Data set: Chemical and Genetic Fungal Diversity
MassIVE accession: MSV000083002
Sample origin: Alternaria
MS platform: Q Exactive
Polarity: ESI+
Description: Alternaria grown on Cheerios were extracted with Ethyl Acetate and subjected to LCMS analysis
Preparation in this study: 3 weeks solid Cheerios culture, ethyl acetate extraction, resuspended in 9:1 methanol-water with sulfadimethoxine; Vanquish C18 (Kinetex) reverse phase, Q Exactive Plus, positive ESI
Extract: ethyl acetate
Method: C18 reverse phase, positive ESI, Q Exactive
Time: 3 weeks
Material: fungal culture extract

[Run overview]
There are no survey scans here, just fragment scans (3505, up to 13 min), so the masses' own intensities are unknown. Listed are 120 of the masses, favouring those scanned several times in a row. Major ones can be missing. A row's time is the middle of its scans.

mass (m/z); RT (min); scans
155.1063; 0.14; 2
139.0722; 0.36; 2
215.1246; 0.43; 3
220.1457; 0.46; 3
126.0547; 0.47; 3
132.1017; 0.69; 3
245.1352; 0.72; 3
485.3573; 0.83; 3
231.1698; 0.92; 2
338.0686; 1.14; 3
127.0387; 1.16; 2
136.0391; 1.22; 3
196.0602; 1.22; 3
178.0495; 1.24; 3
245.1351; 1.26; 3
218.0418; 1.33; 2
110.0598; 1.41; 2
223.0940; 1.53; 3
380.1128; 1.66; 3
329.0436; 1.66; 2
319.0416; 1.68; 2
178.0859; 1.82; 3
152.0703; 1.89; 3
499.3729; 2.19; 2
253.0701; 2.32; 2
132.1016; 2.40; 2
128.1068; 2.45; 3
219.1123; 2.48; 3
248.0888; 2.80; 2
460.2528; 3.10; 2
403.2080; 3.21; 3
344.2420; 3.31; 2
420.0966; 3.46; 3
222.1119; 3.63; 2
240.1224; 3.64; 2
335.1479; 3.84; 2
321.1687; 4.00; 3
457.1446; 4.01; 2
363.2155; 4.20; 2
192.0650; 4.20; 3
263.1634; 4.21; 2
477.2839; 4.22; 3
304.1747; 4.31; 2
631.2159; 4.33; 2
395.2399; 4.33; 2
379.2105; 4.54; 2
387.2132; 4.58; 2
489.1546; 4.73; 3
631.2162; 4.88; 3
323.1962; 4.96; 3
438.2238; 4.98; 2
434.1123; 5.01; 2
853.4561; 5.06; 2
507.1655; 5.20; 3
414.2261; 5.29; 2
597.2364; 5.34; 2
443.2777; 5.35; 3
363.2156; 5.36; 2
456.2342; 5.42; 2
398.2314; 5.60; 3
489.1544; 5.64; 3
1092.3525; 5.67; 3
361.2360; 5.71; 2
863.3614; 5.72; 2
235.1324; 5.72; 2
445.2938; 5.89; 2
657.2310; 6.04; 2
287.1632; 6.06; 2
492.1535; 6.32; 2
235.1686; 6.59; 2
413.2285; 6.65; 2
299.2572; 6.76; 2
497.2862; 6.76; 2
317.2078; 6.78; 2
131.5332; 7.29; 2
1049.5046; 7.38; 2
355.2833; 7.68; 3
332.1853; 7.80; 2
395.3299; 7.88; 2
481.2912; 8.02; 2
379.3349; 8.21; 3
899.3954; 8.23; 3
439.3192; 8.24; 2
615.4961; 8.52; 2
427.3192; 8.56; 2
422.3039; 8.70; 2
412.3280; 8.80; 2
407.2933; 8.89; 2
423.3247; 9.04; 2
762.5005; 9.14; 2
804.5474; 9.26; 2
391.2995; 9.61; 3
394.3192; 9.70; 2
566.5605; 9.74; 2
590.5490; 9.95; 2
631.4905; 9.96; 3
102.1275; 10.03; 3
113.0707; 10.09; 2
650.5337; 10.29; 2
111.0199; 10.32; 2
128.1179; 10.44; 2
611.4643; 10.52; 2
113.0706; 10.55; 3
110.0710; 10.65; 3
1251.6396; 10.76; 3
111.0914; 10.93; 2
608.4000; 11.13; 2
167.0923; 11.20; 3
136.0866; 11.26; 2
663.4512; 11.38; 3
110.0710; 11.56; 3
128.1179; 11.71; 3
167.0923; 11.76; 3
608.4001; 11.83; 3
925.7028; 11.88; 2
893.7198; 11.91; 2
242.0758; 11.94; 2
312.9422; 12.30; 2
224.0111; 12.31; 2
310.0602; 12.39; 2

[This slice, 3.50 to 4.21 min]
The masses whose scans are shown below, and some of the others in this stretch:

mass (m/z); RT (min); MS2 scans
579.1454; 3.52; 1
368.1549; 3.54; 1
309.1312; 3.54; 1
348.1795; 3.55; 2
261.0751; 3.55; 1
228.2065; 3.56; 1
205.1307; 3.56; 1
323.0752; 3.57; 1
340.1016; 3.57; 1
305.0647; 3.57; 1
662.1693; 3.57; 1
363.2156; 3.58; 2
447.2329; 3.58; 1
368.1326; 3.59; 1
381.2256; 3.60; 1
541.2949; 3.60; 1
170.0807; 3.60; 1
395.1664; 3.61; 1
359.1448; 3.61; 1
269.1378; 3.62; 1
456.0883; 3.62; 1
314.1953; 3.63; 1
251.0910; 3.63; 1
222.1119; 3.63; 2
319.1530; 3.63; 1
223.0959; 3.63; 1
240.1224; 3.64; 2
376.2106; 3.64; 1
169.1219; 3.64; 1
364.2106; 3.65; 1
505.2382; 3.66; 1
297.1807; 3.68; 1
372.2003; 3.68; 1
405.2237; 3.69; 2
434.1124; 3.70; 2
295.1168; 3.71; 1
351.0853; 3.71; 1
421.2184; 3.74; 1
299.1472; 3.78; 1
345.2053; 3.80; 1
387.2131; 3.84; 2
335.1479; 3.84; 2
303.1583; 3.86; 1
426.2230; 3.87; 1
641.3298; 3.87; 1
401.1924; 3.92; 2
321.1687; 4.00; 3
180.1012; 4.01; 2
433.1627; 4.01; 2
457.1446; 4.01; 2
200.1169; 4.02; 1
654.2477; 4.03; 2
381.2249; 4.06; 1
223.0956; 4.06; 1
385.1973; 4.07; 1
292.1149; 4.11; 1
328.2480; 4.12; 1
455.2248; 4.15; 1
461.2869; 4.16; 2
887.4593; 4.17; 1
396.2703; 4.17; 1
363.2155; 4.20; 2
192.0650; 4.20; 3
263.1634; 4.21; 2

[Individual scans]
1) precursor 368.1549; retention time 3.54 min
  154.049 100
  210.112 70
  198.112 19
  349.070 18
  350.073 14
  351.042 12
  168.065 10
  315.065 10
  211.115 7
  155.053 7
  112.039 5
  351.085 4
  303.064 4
Fragments with one fitting formula: 168.065 C8H10NO3+, 154.049 C7H8NO3+, 112.039 C5H6NO2+.

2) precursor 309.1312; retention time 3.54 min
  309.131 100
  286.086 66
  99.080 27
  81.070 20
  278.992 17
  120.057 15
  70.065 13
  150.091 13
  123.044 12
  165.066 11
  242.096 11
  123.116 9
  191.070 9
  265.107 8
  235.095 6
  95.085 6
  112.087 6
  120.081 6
Fragments with one fitting formula: 150.091 C9H12NO+, 123.116 C9H15+, 123.044 C7H7O2+, 120.081 C8H10N+, 112.087 C5H10N3+, 99.080 C6H11O+, 95.085 C7H11+, 81.070 C6H9+, 70.065 C4H8N+. Often a marker: 70.065 (proline immonium); isomers are possible.

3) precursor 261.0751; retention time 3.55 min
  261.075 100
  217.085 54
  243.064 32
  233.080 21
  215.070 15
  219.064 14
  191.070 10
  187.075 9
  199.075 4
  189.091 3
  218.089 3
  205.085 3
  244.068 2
Ion formula C14H13O5+; adduct and structure open. (p = 1.00).
Peaks: 187.075 C12H11O2+ (loss of C2H2O3); 189.091 C12H13O2+ (loss of C2O3); 191.070 C11H11O3+ (loss of C3H2O2); 199.075 C13H11O2+ (loss of CH2O3); 205.085 C12H13O3+ (loss of C2O2); 215.070 C13H11O3+ (loss of CH2O2); 217.085 C13H13O3+ (loss of CO2); 219.064 C12H11O4+ (loss of C2H2O); 233.080 C13H13O4+ (loss of CO); 243.064 C14H11O4+ (loss of H2O); 261.075 C14H13O5+ precursor

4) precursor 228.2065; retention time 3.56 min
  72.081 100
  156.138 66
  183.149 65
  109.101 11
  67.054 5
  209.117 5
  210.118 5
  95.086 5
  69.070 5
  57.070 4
Ion formula C12H26N3O+; adduct and structure open. This scan alone may not settle the call. (p = 0.94).
Peaks: 57.070 C4H9+ (loss of C8H17N3O); 67.054 C5H7+ (loss of C7H19N3O); 69.070 C5H9+ (loss of C7H17N3O); 72.081 C4H10N+ (loss of C8H16N2O); 95.086 C7H11+ (loss of C5H15N3O); 109.101 C8H13+ (loss of C4H13N3O); 156.138 C9H18NO+ (loss of C3H8N2); 183.149 C10H19N2O+ (loss of C2H7N)

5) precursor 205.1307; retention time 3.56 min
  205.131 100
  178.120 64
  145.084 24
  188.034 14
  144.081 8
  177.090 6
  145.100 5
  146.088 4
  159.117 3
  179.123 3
Ion formula C10H18N2NaO+; adduct and structure open. This scan alone may not settle the call. (p = 0.92).
Peaks: 178.120 C9H17NNaO+ (loss of HCN); 205.131 C10H18N2NaO+ precursor

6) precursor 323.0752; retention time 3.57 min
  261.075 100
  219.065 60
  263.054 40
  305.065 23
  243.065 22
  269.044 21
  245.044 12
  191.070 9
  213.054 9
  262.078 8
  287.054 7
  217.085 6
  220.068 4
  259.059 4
Ion formula C15H15O8+; adduct and structure open. (p = 1.00).
Peaks: 191.070 C11H11O3+ (loss of C4H4O5); 213.054 C13H9O3+ (loss of C2H6O5); 217.085 C13H13O3+ (loss of C2H2O5); 219.065 C12H11O4+ (loss of C3H4O4); 243.065 C14H11O4+ (loss of CH4O4); 245.044 C13H9O5+ (loss of C2H6O3); 259.059 C14H11O5+ (loss of CH2O2 + H2O); 261.075 C14H13O5+ (loss of CH2O3); 263.054 C13H11O6+ (loss of C2H4O2); 269.044 C15H9O5+ (loss of 3 H2O); 287.054 C15H11O6+ (loss of 2 H2O); 305.065 C15H13O7+ (loss of H2O)

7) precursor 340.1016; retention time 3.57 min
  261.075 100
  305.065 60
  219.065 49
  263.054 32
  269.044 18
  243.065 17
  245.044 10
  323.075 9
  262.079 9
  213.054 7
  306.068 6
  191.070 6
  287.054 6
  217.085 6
Ion formula C15H18NO8+; adduct and structure open. (p = 1.00).
Peaks: 191.070 C11H11O3+ (loss of C4H7NO5); 213.054 C13H9O3+; 217.085 C13H13O3+ (loss of C2H5NO5); 219.065 C12H11O4+ (loss of C3H7NO4); 243.065 C14H11O4+; 245.044 C13H9O5+; 261.075 C14H13O5+ (loss of CH5NO3); 263.054 C13H11O6+ (loss of C2H7NO2); 269.044 C15H9O5+; 287.054 C15H11O6+ (loss of 2 H2O + NH3); 305.065 C15H13O7+ (loss of H2O + NH3); 323.075 C15H15O8+ (loss of NH3)

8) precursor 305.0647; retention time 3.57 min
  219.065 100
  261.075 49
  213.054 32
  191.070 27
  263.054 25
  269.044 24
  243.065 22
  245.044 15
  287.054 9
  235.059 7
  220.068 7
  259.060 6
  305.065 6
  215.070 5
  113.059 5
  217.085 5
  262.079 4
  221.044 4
Ion formula C15H13O7+; adduct and structure open. (p = 1.00).
Peaks: 191.070 C11H11O3+ (loss of C4H2O4); 213.054 C13H9O3+ (loss of C2H4O4); 215.070 C13H11O3+ (loss of C2H2O4); 217.085 C13H13O3+ (loss of C2O4); 219.065 C12H11O4+ (loss of C3H2O3); 221.044 C11H9O5+ (loss of C4H4O2); 235.059 C12H11O5+ (loss of C3H2O2); 243.065 C14H11O4+ (loss of CH2O3); 245.044 C13H9O5+ (loss of C2H4O2); 259.060 C14H11O5+ (loss of CH2O2); 261.075 C14H13O5+ (loss of CO2); 263.054 C13H11O6+ (loss of C2H2O); 269.044 C15H9O5+ (loss of 2 H2O); 287.054 C15H11O6+ (loss of H2O); 305.065 C15H13O7+ precursor

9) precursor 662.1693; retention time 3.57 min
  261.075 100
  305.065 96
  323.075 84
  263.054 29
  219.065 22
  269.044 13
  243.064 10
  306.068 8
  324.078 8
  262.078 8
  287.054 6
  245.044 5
C30H32NO16+; most likely C15H14O8 as [2M+NH4]+. No structure assigned. This ion alone may not settle the call. (p = 0.77).
Peaks: 219.065 C12H11O4+; 243.064 C14H11O4+; 245.044 C13H9O5+; 261.075 C14H13O5+; 263.054 C13H11O6+; 269.044 C15H9O5+; 287.054 C15H11O6+; 305.065 C15H13O7+; 323.075 C15H15O8+

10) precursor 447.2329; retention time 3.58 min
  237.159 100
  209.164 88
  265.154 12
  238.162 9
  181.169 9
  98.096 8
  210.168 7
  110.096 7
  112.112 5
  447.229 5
Fragments with one fitting formula: 110.096 C7H12N+, 98.096 C6H12N+. Tentative formulas, best first: C20H35N2O9+ 0.40.

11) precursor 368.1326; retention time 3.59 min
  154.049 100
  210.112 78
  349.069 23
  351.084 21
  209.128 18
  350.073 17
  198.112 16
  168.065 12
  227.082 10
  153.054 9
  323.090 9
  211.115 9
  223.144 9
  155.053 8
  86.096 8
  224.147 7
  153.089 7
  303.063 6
Ion formula probably C17H22NO8+. This scan alone may not settle the call. (p = 0.81).
Peaks: 153.054 C8H9O3+; 154.049 C7H8NO3+; 168.065 C8H10NO3+; 198.112 C10H16NO3+ (loss of C7H6O5); 210.112 C11H16NO3+ (loss of C6H6O5)

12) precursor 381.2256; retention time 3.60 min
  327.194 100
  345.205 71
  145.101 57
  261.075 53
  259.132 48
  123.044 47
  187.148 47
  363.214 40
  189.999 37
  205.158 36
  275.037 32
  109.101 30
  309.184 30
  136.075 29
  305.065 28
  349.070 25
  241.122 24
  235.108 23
C21H33O6+; most likely C21H32O6 as [M+H]+. No structure assigned. (p = 0.88). Likely class: Prenol lipids.
Peaks: 109.101 C8H13+; 123.044 C7H7O2+; 145.101 C11H13+; 187.148 C14H19+ (loss of C7H14O6); 205.158 C14H21O+ (loss of C7H12O5); 309.184 C21H25O2+; 327.194 C21H27O3+ (loss of 3 H2O); 345.205 C21H29O4+ (loss of 2 H2O)

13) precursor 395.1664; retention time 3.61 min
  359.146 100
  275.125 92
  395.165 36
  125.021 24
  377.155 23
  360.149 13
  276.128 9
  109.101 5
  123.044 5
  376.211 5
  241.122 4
C18H28NaO8+; most likely C18H28O8 as [M+Na]+. No structure assigned. (p = 0.81).
Peaks: 109.101 C8H13+; 123.044 C7H7O2+; 125.021 C4H6NaO3+; 241.122 C16H17O2+; 275.125 C14H20NaO4+ (loss of C4H8O4); 377.155 C18H26NaO7+ (loss of H2O); 395.165 C18H28NaO8+ precursor

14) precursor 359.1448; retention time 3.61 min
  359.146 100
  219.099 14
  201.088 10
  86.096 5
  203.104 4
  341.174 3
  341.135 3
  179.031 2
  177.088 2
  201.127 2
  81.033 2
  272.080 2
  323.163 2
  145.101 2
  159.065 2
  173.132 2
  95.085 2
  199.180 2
Losses from the precursor: H2O to 341.135. Fragments with one fitting formula: 173.132 C13H17+, 159.065 C7H11O4+, 145.101 C11H13+, 95.085 C7H11+, 86.096 C5H12N+, 81.033 C5H5O+. Often a marker: 86.096 (leucine or isoleucine immonium); isomers are possible.

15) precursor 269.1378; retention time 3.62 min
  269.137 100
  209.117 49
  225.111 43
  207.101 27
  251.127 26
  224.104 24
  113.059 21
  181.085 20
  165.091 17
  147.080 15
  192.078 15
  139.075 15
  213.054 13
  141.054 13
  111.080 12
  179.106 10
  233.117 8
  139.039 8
Ion formula C14H21O5+; adduct and structure open. (p = 1.00).
Peaks: 111.080 C7H11O+ (loss of C7H10O4); 113.059 C6H9O2+ (loss of C8H12O3); 139.039 C7H7O3+ (loss of C7H14O2); 139.075 C8H11O2+ (loss of C6H10O3); 141.054 C7H9O3+ (loss of C7H12O2); 147.080 C10H11O+ (loss of C4H10O4); 165.091 C10H13O2+ (loss of C4H8O3); 179.106 C11H15O2+ (loss of C3H6O3); 181.085 C10H13O3+ (loss of C4H8O2); 192.078 C11H12O3+•; 207.101 C12H15O3+ (loss of C2H6O2); 209.117 C12H17O3+ (loss of C2H4O2); 224.104 C12H16O4+•; 225.111 C12H17O4+ (loss of C2H4O); 233.117 C14H17O3+ (loss of 2 H2O); 251.127 C14H19O4+ (loss of H2O); 269.137 C14H21O5+ precursor

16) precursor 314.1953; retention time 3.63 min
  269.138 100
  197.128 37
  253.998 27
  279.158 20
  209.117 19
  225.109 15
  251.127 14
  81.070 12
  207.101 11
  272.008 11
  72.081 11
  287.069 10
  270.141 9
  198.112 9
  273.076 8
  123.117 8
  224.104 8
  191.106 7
C16H28NO5+; most likely C16H24O5 as [M+NH4]+. No structure assigned. (p = 0.78).
Peaks: 81.070 C6H9+; 123.117 C9H15+ (loss of C7H13NO5); 198.112 C10H16NO3+ (loss of C6H12O2); 209.117 C12H17O3+ (loss of C4H11NO2); 251.127 C14H19O4+; 269.138 C14H21O5+ (loss of C2H7N); 279.158 C16H23O4+ (loss of H2O + NH3)

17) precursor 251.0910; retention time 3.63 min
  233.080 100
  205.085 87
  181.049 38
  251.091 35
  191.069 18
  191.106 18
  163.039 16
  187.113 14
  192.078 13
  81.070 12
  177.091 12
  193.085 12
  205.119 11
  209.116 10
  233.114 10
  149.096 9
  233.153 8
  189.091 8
[M+H]+ of C13H14O5, probably Citrinin, CC1=C2C(=COC(C)C2C)C(=O)C(C(=O)O)=C1O. (p = 0.86).
Peaks: 81.070 C6H9+ (loss of C7H6O5); 149.096 C10H13O+ (loss of C3H2O4); 163.039 C9H7O3+ (loss of C4H8O2); 177.091 C11H13O2+ (loss of C2H2O3); 181.049 C9H9O4+ (loss of C4H6O); 189.091 C12H13O2+ (loss of CH2O3); 191.069 C11H11O3+ (loss of C2H4O2); 192.078 C11H12O3+•; 193.085 C11H13O3+ (loss of C2H2O2); 205.085 C12H13O3+ (loss of CH2O2); 233.080 C13H13O4+ (loss of H2O); 251.091 C13H15O5+ precursor
Chance of each structure for C13H14O5 [M+H]+: 86% Citrinin, CC1=C2C(=COC(C)C2C)C(=O)C(C(=O)O)=C1O; 14% none of these

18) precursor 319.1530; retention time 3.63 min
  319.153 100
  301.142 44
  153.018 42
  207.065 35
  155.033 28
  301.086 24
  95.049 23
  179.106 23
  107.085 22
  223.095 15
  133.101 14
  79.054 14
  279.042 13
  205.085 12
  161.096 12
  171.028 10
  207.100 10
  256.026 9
Ion formula C18H23O5+; adduct and structure open. (p = 1.00).
Peaks: 79.054 C6H7+; 95.049 C6H7O+; 107.085 C8H11+; 133.101 C10H13+ (loss of C8H10O5); 153.018 C7H5O4+ (loss of C11H18O); 155.033 C7H7O4+ (loss of C11H16O); 161.096 C11H13O+ (loss of C7H10O4); 171.028 C7H7O5+ (loss of C11H16); 179.106 C11H15O2+ (loss of C7H8O3); 205.085 C12H13O3+ (loss of C6H10O2); 207.065 C11H11O4+ (loss of C7H12O); 207.100 C12H15O3+ (loss of C6H8O2); 301.142 C18H21O4+ (loss of H2O); 319.153 C18H23O5+ precursor

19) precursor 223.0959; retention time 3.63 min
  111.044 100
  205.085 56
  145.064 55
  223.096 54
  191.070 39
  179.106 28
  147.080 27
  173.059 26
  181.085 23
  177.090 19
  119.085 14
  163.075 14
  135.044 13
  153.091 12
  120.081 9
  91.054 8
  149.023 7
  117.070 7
Ion formula C12H15O4+; adduct and structure open. (p = 1.00).
Peaks: 91.054 C7H7+ (loss of C5H8O4); 111.044 C6H7O2+ (loss of C6H8O2); 117.070 C9H9+ (loss of C3H6O4); 119.085 C9H11+ (loss of C3H4O4); 135.044 C8H7O2+ (loss of C4H8O2); 145.064 C10H9O+ (loss of C2H6O3); 147.080 C10H11O+ (loss of C2H4O3); 149.023 C8H5O3+ (loss of C4H10O); 153.091 C9H13O2+ (loss of C3H2O2); 163.075 C10H11O2+ (loss of C2H4O2); 173.059 C11H9O2+; 177.090 C11H13O2+ (loss of CH2O2); 179.106 C11H15O2+ (loss of CO2); 181.085 C10H13O3+ (loss of C2H2O); 191.070 C11H11O3+ (loss of CH4O); 205.085 C12H13O3+ (loss of H2O); 223.096 C12H15O4+ precursor

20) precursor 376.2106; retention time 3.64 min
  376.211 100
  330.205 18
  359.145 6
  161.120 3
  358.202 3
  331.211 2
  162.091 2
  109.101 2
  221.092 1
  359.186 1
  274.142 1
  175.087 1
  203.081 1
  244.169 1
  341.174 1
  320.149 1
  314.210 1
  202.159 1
Ion formula probably C21H30NO5+. (p = 0.65).
Peaks: 109.101 C8H13+; 161.120 C11H15N+•; 162.091 C10H12NO+; 202.159 C14H20N+ (loss of C7H10O5); 244.169 C16H22NO+ (loss of C5H8O4); 274.142 C16H20NO3+ (loss of C5H10O2); 314.210 C20H28NO2+ (loss of CH2O3); 320.149 C17H22NO5+ (loss of C4H8); 330.205 C20H28NO3+ (loss of CH2O2); 341.174 C21H25O4+ (loss of H2O + NH3); 359.186 C21H27O5+ (loss of NH3); 376.211 C21H30NO5+ precursor
Chance of each structure for C21H29NO5 [M+H]+: 19% CCC1C2C(CCCN3C(C4CCC(=O)O4)CCC23)OC12C=C(C)C(=O)O2; 81% none of these

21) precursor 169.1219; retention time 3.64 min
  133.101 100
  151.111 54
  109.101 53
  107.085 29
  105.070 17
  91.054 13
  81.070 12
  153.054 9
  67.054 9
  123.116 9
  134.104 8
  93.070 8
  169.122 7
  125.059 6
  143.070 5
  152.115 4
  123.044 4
Ion formula C10H17O2+; adduct and structure open. (p = 1.00). Likely class: Lactones.
Peaks: 67.054 C5H7+ (loss of C5H10O2); 81.070 C6H9+ (loss of C4H8O2); 91.054 C7H7+; 93.070 C7H9+ (loss of C3H8O2); 105.070 C8H9+; 107.085 C8H11+ (loss of C2H6O2); 109.101 C8H13+ (loss of C2H4O2); 123.116 C9H15+ (loss of CH2O2); 125.059 C7H9O2+ (loss of C3H8); 133.101 C10H13+ (loss of 2 H2O); 151.111 C10H15O+ (loss of H2O); 169.122 C10H17O2+ precursor

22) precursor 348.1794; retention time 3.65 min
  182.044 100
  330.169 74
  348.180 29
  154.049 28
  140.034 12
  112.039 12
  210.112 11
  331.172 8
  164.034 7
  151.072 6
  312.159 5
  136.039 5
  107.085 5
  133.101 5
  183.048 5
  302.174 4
C19H26NO5+; most likely C19H25NO5 as [M+H]+. No structure assigned. (p = 0.98).
Peaks: 107.085 C8H11+; 112.039 C5H6NO2+; 133.101 C10H13+; 136.039 C7H6NO2+; 140.034 C6H6NO3+; 154.049 C7H8NO3+ (loss of C12H18O2); 164.034 C8H6NO3+ (loss of C11H20O2); 182.044 C8H8NO4+ (loss of C11H18O); 210.112 C11H16NO3+ (loss of C8H10O2); 302.174 C18H24NO3+ (loss of CH2O2); 312.159 C19H22NO3+ (loss of 2 H2O); 330.169 C19H24NO4+ (loss of H2O); 348.180 C19H26NO5+ precursor

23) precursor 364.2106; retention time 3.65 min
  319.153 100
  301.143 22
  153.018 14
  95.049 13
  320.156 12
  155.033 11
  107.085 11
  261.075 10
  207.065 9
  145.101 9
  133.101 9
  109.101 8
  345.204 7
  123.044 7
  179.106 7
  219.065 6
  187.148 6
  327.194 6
C20H30NO5+; most likely C20H26O5 as [M+NH4]+. No structure assigned. This scan alone may not settle the call. (p = 0.74).
Peaks: 95.049 C6H7O+; 107.085 C8H11+; 109.101 C8H13+; 123.044 C7H7O2+; 133.101 C10H13+; 145.101 C11H13+; 153.018 C7H5O4+; 155.033 C7H7O4+; 179.106 C11H15O2+ (loss of C9H15NO3); 187.148 C14H19+ (loss of C6H11NO5); 207.065 C11H11O4+ (loss of C9H19NO); 219.065 C12H11O4+ (loss of C8H19NO); 301.143 C18H21O4+; 319.153 C18H23O5+ (loss of C2H7N)

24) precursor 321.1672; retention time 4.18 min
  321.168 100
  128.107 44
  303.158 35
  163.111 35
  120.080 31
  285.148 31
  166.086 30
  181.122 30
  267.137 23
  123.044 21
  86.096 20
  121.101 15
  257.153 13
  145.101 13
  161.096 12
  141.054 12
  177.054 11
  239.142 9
Fragments with one fitting formula: 163.111 C11H15O+, 145.101 C11H13+, 141.054 C7H9O3+, 128.107 C7H14NO+, 123.044 C7H7O2+, 120.080 C8H10N+, 86.096 C5H12N+. Often a marker: 120.080 (phenylalanine immonium), 86.096 (leucine or isoleucine immonium); isomers are possible.

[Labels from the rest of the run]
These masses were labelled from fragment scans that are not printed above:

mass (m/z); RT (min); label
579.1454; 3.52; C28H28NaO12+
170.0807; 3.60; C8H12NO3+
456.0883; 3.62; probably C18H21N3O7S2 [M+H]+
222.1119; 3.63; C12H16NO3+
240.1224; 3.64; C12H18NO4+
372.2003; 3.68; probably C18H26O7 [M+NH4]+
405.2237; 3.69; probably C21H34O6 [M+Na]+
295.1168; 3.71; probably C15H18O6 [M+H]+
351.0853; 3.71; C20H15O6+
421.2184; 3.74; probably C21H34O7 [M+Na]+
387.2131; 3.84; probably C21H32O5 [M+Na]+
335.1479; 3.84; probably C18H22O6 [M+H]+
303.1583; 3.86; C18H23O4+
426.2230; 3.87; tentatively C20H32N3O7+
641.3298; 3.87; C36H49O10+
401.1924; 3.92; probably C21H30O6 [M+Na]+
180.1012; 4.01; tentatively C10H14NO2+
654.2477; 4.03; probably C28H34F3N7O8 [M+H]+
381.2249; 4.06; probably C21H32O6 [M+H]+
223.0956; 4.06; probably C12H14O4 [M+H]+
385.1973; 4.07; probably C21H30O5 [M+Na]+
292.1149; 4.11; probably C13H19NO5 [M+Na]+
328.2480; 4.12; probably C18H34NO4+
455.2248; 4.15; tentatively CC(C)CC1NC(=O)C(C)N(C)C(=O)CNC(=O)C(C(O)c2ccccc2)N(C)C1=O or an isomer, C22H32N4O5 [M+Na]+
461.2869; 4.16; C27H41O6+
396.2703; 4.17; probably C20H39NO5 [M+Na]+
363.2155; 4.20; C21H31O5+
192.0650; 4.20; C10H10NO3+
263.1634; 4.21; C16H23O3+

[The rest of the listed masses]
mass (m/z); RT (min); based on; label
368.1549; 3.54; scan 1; no label
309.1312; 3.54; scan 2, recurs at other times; no label (perhaps background, or a peak's tail)
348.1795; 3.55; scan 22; probably C19H25NO5 [M+H]+
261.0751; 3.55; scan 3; C14H13O5+
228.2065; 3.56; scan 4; probably C12H26N3O+
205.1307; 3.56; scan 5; probably C10H18N2NaO+
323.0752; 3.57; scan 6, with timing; probably [M+H]+ of the molecule that gives 662.1693 (C15H14O8)
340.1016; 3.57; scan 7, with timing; probably [M+NH4]+ of the molecule that gives 662.1693 (C15H14O8)
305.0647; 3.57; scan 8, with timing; probably [M+H-H2O]+ of the molecule that gives 662.1693 (C15H14O8)
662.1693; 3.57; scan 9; probably C15H14O8 [2M+NH4]+
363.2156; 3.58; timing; probably [M+H-H2O]+ of the molecule that gives 381.2256 (C21H32O6)
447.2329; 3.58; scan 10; no label
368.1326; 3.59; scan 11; tentatively C17H22NO8+
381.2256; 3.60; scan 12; probably C21H32O6 [M+H]+
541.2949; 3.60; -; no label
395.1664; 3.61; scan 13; probably C18H28O8 [M+Na]+
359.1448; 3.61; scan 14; no label
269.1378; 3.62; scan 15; C14H21O5+
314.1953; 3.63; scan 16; probably C16H24O5 [M+NH4]+
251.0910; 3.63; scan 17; likely Citrinin, C13H14O5 [M+H]+
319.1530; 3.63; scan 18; C18H23O5+
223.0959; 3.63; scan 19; C12H15O4+
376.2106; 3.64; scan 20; tentatively C21H30NO5+
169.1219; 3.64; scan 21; C10H17O2+
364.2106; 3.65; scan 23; probably C20H26O5 [M+NH4]+
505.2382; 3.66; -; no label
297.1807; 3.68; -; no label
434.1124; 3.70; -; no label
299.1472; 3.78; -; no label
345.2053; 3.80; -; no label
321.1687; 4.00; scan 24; no label
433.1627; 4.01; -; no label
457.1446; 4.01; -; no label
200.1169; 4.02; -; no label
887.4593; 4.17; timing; probably [2M+Na]+ of the molecule that gives 455.2248 (C22H32N4O5)

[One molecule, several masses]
- At 3.57 min, 4 masses probably come from one molecule, C15H14O8: 662.1693 [2M+NH4]+, 323.0752 [M+H]+, 340.1016 [M+NH4]+ and 305.0647 [M+H-H2O]+.
- At 3.60 min, 2 masses probably come from one molecule, C21H32O6: 381.2256 [M+H]+ and 363.2156 [M+H-H2O]+.
- At 4.15 min, 2 masses probably come from one molecule, tentatively CC(C)CC1NC(=O)C(C)N(C)C(=O)CNC(=O)C(C(O)c2ccccc2)N(C)C1=O or an isomer (C22H32N4O5): 455.2248 [M+Na]+ and 887.4593 [2M+Na]+.